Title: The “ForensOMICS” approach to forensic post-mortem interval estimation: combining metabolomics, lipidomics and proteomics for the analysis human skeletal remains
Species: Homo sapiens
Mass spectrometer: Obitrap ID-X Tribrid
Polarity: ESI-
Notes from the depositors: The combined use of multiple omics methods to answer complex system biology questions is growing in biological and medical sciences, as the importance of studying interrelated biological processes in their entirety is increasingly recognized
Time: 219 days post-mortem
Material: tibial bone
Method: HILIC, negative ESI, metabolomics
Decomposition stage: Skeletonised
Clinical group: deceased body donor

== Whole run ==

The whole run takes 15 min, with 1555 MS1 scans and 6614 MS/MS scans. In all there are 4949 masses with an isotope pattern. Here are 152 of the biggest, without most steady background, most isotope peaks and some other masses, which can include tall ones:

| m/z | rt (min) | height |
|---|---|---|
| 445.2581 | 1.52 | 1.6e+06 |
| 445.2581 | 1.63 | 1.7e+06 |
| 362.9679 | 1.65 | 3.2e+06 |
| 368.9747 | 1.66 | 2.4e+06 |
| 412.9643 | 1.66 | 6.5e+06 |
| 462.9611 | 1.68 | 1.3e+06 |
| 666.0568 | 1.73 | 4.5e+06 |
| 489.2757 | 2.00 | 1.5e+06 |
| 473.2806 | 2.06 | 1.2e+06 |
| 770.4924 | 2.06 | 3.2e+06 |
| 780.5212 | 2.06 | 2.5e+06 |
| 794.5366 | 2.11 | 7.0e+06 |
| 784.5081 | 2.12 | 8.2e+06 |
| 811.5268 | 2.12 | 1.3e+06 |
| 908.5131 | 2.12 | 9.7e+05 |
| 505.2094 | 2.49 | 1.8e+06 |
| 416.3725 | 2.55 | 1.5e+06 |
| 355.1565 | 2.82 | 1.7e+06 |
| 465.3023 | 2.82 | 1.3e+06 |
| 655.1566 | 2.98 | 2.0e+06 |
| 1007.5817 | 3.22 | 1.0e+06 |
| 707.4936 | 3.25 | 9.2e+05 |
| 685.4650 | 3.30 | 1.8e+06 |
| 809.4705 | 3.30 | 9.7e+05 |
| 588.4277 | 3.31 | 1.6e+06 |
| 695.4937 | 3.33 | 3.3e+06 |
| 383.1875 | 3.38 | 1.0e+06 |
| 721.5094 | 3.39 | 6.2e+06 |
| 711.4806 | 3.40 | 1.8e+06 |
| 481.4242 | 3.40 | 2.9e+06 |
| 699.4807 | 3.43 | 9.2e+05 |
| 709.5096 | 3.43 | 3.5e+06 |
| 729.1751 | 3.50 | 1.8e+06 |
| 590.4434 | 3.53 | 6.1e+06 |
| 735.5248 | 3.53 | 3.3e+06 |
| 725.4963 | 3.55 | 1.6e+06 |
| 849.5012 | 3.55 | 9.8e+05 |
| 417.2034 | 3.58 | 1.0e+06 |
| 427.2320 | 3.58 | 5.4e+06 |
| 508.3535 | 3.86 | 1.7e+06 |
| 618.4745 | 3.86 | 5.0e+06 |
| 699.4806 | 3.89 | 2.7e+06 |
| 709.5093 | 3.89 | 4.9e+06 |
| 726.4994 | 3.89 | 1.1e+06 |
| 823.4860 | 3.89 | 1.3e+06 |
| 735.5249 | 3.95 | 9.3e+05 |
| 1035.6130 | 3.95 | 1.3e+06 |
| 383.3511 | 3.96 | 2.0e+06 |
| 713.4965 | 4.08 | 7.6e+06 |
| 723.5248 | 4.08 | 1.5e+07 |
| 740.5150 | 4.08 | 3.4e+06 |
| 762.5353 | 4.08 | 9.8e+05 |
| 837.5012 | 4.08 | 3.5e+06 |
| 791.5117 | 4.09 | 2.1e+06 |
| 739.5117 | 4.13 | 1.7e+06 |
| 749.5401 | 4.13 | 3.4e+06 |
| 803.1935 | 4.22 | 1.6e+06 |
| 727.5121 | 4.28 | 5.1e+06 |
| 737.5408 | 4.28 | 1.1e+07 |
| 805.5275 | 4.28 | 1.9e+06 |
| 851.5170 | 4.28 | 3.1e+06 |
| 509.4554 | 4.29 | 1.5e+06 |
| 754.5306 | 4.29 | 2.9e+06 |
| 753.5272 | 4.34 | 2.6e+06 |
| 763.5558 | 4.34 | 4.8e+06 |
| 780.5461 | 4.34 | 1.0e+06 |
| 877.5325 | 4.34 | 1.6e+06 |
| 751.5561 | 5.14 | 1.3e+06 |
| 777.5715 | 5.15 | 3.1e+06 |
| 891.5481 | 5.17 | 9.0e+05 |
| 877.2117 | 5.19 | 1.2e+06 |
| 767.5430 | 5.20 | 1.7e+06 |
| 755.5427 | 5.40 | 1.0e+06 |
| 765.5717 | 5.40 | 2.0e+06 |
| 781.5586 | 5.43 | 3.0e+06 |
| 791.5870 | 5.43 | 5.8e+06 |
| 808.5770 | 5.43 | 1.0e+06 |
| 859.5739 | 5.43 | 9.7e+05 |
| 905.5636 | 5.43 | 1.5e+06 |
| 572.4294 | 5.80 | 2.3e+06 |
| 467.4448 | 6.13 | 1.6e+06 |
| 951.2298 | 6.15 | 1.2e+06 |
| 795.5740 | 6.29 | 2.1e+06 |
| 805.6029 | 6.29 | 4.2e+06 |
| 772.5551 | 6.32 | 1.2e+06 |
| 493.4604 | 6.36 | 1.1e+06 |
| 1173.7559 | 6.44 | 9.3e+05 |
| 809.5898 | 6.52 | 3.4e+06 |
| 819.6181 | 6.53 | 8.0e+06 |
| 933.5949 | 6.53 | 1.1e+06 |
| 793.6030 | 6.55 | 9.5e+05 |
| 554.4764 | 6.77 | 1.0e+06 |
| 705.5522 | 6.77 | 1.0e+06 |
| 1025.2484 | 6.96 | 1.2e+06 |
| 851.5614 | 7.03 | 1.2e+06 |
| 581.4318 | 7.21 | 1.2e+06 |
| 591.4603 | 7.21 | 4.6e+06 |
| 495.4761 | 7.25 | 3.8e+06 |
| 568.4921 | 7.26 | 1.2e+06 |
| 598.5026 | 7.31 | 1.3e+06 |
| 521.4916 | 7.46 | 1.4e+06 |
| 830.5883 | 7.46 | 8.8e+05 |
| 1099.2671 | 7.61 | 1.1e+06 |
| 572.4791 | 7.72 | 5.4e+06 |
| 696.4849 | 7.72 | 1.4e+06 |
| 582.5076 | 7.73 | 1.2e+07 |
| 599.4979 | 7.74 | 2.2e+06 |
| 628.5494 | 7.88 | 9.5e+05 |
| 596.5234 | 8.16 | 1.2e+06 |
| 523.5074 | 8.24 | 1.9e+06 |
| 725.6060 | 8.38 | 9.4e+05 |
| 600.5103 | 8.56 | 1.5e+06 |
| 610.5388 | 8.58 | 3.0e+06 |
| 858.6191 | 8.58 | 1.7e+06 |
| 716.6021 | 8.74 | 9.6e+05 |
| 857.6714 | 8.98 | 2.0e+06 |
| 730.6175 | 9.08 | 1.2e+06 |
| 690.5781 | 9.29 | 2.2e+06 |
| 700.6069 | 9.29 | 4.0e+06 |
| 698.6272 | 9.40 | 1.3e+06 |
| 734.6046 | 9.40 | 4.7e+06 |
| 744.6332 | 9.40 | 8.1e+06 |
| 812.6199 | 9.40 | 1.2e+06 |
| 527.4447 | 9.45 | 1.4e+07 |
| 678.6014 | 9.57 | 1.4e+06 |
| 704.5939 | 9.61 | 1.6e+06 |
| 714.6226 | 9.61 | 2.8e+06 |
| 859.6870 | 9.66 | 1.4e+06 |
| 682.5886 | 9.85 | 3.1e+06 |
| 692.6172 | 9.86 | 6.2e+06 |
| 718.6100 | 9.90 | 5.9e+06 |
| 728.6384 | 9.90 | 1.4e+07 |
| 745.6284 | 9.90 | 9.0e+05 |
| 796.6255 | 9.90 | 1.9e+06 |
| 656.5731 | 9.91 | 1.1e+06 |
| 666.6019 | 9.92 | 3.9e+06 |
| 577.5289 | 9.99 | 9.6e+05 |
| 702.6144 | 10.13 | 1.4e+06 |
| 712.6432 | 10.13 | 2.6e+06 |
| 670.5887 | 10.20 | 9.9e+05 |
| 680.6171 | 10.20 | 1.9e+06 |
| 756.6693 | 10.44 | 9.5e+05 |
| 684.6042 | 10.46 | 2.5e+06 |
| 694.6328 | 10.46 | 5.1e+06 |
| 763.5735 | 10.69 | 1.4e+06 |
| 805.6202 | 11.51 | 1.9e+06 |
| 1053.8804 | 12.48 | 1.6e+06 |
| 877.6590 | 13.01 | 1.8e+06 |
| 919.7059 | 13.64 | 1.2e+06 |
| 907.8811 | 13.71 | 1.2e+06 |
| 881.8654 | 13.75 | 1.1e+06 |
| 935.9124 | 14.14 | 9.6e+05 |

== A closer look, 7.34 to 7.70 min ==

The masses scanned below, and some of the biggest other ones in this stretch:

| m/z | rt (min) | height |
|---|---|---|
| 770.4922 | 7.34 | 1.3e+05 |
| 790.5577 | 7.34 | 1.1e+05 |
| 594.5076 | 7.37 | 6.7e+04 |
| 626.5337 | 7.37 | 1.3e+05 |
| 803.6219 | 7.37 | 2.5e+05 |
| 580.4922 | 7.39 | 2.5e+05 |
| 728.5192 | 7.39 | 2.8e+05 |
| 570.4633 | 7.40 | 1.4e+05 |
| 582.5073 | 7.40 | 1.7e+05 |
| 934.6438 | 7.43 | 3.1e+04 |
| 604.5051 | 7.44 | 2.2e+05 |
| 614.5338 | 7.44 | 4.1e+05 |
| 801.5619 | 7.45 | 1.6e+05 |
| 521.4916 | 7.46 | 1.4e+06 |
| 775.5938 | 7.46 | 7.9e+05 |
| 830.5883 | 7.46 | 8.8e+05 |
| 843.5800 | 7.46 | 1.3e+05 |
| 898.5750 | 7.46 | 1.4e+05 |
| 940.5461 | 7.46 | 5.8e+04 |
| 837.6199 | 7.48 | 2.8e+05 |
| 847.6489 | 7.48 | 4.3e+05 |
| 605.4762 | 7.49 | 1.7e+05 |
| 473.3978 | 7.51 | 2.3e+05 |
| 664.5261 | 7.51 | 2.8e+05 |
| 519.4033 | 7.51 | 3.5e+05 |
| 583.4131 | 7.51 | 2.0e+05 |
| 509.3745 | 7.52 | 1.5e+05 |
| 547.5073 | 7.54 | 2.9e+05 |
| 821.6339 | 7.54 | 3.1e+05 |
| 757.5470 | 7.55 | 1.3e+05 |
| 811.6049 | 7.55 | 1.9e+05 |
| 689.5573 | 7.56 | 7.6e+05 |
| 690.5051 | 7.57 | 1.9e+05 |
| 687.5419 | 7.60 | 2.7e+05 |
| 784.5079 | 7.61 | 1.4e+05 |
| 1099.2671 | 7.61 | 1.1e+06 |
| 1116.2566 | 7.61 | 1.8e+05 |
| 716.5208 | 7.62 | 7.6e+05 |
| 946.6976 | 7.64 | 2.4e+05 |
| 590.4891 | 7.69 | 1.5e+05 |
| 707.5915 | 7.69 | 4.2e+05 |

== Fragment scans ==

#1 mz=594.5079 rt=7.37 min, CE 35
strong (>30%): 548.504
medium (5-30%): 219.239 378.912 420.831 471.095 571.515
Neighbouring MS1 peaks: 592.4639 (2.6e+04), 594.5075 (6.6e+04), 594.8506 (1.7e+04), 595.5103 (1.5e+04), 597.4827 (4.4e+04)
Losses from the precursor: CH2O2 to 548.504. Ion formula probably C36H68NO5-. Some main peaks are unassigned, so the spectrum may be mixed.

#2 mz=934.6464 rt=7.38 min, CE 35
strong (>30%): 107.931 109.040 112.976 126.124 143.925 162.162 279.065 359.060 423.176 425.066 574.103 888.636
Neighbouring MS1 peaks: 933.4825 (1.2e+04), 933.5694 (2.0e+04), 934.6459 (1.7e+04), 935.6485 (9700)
Losses from the precursor: CH2O2 to 888.636. Ion formula probably C53H93NO10P-. This scan alone may not settle the call.

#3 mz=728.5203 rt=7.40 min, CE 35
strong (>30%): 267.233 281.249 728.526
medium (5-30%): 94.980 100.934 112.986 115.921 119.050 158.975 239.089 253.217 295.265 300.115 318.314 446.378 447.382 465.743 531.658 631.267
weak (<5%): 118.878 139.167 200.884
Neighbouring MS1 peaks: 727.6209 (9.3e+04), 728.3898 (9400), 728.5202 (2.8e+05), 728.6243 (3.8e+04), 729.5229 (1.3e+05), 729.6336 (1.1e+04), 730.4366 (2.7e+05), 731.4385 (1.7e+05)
Ion formula probably C40H75NO8P-. This spectrum alone may not be enough to confirm it.

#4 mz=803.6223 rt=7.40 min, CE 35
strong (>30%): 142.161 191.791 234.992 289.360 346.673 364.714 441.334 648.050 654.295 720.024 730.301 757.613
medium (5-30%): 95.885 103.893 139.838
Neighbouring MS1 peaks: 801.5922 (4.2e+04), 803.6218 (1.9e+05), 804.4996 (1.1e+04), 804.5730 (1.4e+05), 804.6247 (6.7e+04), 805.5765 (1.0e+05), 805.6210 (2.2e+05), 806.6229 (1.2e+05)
Losses from the precursor: CH2O2 to 757.613.

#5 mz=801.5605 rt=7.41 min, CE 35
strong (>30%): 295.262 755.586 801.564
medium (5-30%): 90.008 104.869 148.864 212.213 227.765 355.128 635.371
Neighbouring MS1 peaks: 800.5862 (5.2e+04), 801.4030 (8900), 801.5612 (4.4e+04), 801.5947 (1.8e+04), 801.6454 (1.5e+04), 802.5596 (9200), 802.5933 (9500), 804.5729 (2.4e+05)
Ion formula probably C44H82O10P-. This scan alone may not settle the call.

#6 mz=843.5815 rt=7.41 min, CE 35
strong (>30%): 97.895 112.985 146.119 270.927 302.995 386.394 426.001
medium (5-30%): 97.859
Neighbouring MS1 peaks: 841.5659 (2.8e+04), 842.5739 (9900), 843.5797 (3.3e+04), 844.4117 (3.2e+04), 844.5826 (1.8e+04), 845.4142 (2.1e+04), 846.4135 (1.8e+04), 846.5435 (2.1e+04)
Ion formula probably C43H85N2NaO10P-. This ion alone may not settle the call.

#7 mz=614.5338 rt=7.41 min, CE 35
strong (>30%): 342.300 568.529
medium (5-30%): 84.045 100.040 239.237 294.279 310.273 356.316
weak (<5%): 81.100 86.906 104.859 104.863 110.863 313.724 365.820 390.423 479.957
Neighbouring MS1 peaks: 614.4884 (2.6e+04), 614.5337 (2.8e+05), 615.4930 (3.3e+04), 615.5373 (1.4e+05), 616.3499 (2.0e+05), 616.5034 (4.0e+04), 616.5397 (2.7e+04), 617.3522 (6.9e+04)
Ion formula C36H72NO6-; adduct and structure open. Class: Sphingolipids.

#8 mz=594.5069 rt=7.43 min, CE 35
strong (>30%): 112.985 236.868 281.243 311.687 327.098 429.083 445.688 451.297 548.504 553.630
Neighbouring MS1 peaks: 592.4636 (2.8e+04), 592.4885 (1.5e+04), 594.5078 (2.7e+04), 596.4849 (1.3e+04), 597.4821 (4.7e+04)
Losses from the precursor: CH2O2 to 548.504. Ion formula probably C36H68NO5-. Some main peaks are unassigned, so the spectrum may be mixed.

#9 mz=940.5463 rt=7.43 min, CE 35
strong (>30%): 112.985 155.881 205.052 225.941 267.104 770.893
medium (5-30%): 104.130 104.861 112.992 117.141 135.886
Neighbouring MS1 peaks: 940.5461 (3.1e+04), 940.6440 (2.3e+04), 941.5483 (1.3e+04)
Ion formula probably C52H78NO14-. This scan alone may not settle the call. Some main peaks are unassigned, so the spectrum may be mixed.

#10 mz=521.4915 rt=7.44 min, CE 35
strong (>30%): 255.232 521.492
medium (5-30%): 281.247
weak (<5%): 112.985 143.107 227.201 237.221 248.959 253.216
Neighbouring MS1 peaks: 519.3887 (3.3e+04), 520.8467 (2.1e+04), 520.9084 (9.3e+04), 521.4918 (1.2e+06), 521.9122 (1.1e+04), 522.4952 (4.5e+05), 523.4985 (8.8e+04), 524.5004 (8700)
Ion C34H65O3-, likely [M-H]- of C34H66O3; structure open.
Possible structures for C34H66O3 [M-H]- (probability):
- [(Z,12R)-12-hydroxyoctadec-9-enyl] hexadecanoate, CCCCCCCCCCCCCCCC(=O)OCCCCCCCCC=CCC(O)CCCCCC, p=20%
- 16-hydroxyhexadecyl (Z)-octadec-9-enoate, CCCCCCCCC=CCCCCCCCC(=O)OCCCCCCCCCCCCCCCCO, p=10%
- 18-hydroxyoctadecyl (Z)-hexadec-9-enoate, CCCCCCC=CCCCCCCCC(=O)OCCCCCCCCCCCCCCCCCCO, p=8%
- hexadecyl (Z,12R)-12-hydroxyoctadec-9-enoate, CCCCCCCCCCCCCCCCOC(=O)CCCCCCCC=CCC(O)CCCCCC, p=6%
- not listed, p=56%

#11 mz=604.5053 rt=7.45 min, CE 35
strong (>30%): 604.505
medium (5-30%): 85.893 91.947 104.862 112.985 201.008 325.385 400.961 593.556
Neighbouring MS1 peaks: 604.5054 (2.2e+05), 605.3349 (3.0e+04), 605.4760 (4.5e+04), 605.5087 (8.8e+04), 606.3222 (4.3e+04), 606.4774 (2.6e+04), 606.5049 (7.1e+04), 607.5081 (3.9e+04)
Likely inorganic or metal-containing ion.

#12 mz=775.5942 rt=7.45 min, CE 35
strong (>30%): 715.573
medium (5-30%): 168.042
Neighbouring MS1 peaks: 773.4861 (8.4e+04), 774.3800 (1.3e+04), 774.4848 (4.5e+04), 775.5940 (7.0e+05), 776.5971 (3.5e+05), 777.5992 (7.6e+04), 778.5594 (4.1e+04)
Lipid SM 36:1;O2 (C41H83N2O6P, [M+HCOO]-); chains and positions are not fixed.

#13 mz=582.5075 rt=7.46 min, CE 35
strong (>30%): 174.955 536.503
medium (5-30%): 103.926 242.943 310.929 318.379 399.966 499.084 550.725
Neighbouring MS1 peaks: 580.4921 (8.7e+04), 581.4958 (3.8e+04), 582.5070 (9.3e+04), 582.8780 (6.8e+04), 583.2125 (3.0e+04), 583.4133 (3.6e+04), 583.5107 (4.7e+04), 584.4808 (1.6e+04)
Losses from the precursor: CH2O2 to 536.503. Ion formula probably C35H68NO5-. Some main peaks are unassigned, so the spectrum may be mixed.

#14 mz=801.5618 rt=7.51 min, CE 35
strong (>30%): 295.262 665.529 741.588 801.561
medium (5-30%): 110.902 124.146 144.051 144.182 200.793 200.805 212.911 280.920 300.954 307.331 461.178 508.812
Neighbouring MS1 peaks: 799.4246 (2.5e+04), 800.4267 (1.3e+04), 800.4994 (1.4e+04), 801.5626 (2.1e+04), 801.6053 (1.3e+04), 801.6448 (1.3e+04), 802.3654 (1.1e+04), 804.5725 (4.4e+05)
Ion formula probably C44H82O10P-. This scan alone may not settle the call. The spectrum may be mixed.

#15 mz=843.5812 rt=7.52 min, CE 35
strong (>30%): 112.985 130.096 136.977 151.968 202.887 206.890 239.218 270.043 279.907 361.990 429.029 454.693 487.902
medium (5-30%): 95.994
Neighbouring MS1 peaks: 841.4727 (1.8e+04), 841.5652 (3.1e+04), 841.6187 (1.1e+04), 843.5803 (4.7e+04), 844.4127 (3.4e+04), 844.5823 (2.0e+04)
Comes out with scan 12, and together they fit one molecule, C41H83N2O6P, as [M+HCOO]- there and [M+HCOO+HCOONa]- here. The ion is then C43H85N2NaO10P-.

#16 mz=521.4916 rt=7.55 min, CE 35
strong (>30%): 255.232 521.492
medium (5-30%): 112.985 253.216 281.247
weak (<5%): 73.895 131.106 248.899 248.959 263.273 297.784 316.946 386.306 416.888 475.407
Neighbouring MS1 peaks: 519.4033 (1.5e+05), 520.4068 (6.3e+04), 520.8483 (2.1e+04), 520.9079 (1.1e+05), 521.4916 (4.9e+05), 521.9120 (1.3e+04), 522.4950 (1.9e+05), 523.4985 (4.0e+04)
Ion C34H65O3-, likely [M-H]- of C34H66O3; structure open.
Possible structures for C34H66O3 [M-H]- (probability):
- [(Z,12R)-12-hydroxyoctadec-9-enyl] hexadecanoate, CCCCCCCCCCCCCCCC(=O)OCCCCCCCCC=CCC(O)CCCCCC, p=20%
- 16-hydroxyhexadecyl (Z)-octadec-9-enoate, CCCCCCCCC=CCCCCCCCC(=O)OCCCCCCCCCCCCCCCCO, p=10%
- 18-hydroxyoctadecyl (Z)-hexadec-9-enoate, CCCCCCC=CCCCCCCCC(=O)OCCCCCCCCCCCCCCCCCCO, p=8%
- hexadecyl (Z,12R)-12-hydroxyoctadec-9-enoate, CCCCCCCCCCCCCCCCOC(=O)CCCCCCCC=CCC(O)CCCCCC, p=6%
- not listed, p=56%

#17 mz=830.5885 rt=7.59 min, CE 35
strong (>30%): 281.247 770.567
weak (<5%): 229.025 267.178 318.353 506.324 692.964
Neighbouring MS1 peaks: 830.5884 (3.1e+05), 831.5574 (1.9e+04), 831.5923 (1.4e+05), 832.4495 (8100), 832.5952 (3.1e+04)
phosphatidylcholine; PC 18:1_18:1; C44H84NO8P; [M+HCOO]-. Chain lengths come from the fragments; sn-positions and double-bond positions are open.

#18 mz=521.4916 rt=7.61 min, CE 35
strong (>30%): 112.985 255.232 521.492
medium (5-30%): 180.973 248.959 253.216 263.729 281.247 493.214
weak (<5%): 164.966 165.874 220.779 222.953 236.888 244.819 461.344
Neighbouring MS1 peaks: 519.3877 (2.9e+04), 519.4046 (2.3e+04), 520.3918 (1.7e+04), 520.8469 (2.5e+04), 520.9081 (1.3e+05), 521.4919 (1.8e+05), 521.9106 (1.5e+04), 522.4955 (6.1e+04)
Ion C34H65O3-, likely [M-H]- of C34H66O3; structure open. This scan alone may not settle the call.
Possible structures for C34H66O3 [M-H]- (probability):
- [(Z,12R)-12-hydroxyoctadec-9-enyl] hexadecanoate, CCCCCCCCCCCCCCCC(=O)OCCCCCCCCC=CCC(O)CCCCCC, p=18%
- 16-hydroxyhexadecyl (Z)-octadec-9-enoate, CCCCCCCCC=CCCCCCCCC(=O)OCCCCCCCCCCCCCCCCO, p=9%
- 18-hydroxyoctadecyl (Z)-hexadec-9-enoate, CCCCCCC=CCCCCCCCC(=O)OCCCCCCCCCCCCCCCCCCO, p=7%
- hexadecyl (Z,12R)-12-hydroxyoctadec-9-enoate, CCCCCCCCCCCCCCCCOC(=O)CCCCCCCC=CCC(O)CCCCCC, p=5%
- not listed, p=61%

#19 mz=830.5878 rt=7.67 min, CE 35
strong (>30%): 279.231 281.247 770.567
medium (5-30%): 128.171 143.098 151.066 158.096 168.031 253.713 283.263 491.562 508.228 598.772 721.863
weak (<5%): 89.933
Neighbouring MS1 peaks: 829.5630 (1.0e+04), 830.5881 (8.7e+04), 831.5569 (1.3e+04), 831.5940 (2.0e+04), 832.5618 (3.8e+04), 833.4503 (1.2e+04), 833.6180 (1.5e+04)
Fragments are those of a phosphatidylcholine. Mass fits PC 36:2, C44H84NO8P, as [M+HCOO]-.

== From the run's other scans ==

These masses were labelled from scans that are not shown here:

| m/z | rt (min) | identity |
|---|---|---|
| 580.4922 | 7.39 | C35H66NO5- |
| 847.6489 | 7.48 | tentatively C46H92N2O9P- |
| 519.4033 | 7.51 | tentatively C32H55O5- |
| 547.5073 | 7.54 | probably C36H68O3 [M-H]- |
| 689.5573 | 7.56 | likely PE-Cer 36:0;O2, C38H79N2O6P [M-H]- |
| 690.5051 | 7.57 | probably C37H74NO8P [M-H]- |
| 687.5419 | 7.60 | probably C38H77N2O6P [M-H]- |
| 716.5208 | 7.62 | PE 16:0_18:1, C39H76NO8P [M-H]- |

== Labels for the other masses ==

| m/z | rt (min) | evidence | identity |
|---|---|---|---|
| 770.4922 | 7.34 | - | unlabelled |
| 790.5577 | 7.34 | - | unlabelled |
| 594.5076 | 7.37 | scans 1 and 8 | tentatively C36H68NO5- (the spectrum may be mixed) |
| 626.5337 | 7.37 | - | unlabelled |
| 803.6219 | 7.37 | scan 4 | unlabelled |
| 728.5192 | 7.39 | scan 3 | tentatively C40H75NO8P- |
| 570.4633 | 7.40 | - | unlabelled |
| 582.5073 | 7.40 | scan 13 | tentatively C35H68NO5- (the spectrum may be mixed) |
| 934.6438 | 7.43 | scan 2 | tentatively C53H93NO10P- |
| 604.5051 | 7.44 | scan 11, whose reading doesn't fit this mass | unlabelled |
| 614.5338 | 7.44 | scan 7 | C36H72NO6- |
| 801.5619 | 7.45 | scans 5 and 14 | tentatively C44H82O10P- |
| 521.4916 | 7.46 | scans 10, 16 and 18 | probably C34H66O3 [M-H]- |
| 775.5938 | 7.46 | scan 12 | SM 36:1;O2, C41H83N2O6P [M+HCOO]- |
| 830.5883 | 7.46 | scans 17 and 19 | PC 18:1_18:1, C44H84NO8P [M+HCOO]- |
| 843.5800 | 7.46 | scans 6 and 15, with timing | probably [M+HCOO+HCOONa]- of the molecule that gives 775.5938 (SM 36:1;O2) |
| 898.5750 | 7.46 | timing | probably [M+HCOO+HCOONa]- of the molecule that gives 830.5883 (PC 18:1_18:1) |
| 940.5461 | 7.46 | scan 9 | tentatively C52H78NO14- (the spectrum may be mixed) |
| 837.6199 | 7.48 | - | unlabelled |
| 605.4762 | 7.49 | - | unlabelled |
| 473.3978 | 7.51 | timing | probably [M-H]- of the molecule that gives 519.4033 (tentatively C31H54O3) |
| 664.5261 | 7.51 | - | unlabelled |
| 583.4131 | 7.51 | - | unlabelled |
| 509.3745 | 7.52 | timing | probably [M+Cl]- of the molecule that gives 519.4033 (tentatively C31H54O3) |
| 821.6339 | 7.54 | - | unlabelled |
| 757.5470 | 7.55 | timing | probably [M-H+HCOONa]- of the molecule that gives 689.5573 (likely PE-Cer 36:0;O2) |
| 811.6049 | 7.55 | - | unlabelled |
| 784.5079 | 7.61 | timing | probably [M-H+HCOONa]- of the molecule that gives 716.5208 (PE 16:0_18:1) |
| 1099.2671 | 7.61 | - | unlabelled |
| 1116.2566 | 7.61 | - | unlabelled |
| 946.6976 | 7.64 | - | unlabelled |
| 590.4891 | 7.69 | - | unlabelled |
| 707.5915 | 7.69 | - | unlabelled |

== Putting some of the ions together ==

- At 7.46 min, 2 masses probably come from one molecule, PC 18:1_18:1 (C44H84NO8P): 830.5883 [M+HCOO]- and 898.5750 [M+HCOO+HCOONa]-.
- At 7.46 min, 2 masses probably come from one molecule, SM 36:1;O2 (C41H83N2O6P): 775.5938 [M+HCOO]- and 843.5800 [M+HCOO+HCOONa]-.
- At 7.51 min, 3 masses probably come from one molecule, C31H54O3: 519.4033 [M+HCOO]-, 473.3978 [M-H]- and 509.3745 [M+Cl]-.
- At 7.56 min, 2 masses probably come from one molecule, likely PE-Cer 36:0;O2 (C38H79N2O6P): 689.5573 [M-H]- and 757.5470 [M-H+HCOONa]-.
- At 7.62 min, 2 masses probably come from one molecule, PE 16:0_18:1 (C39H76NO8P): 716.5208 [M-H]- and 784.5079 [M-H+HCOONa]-.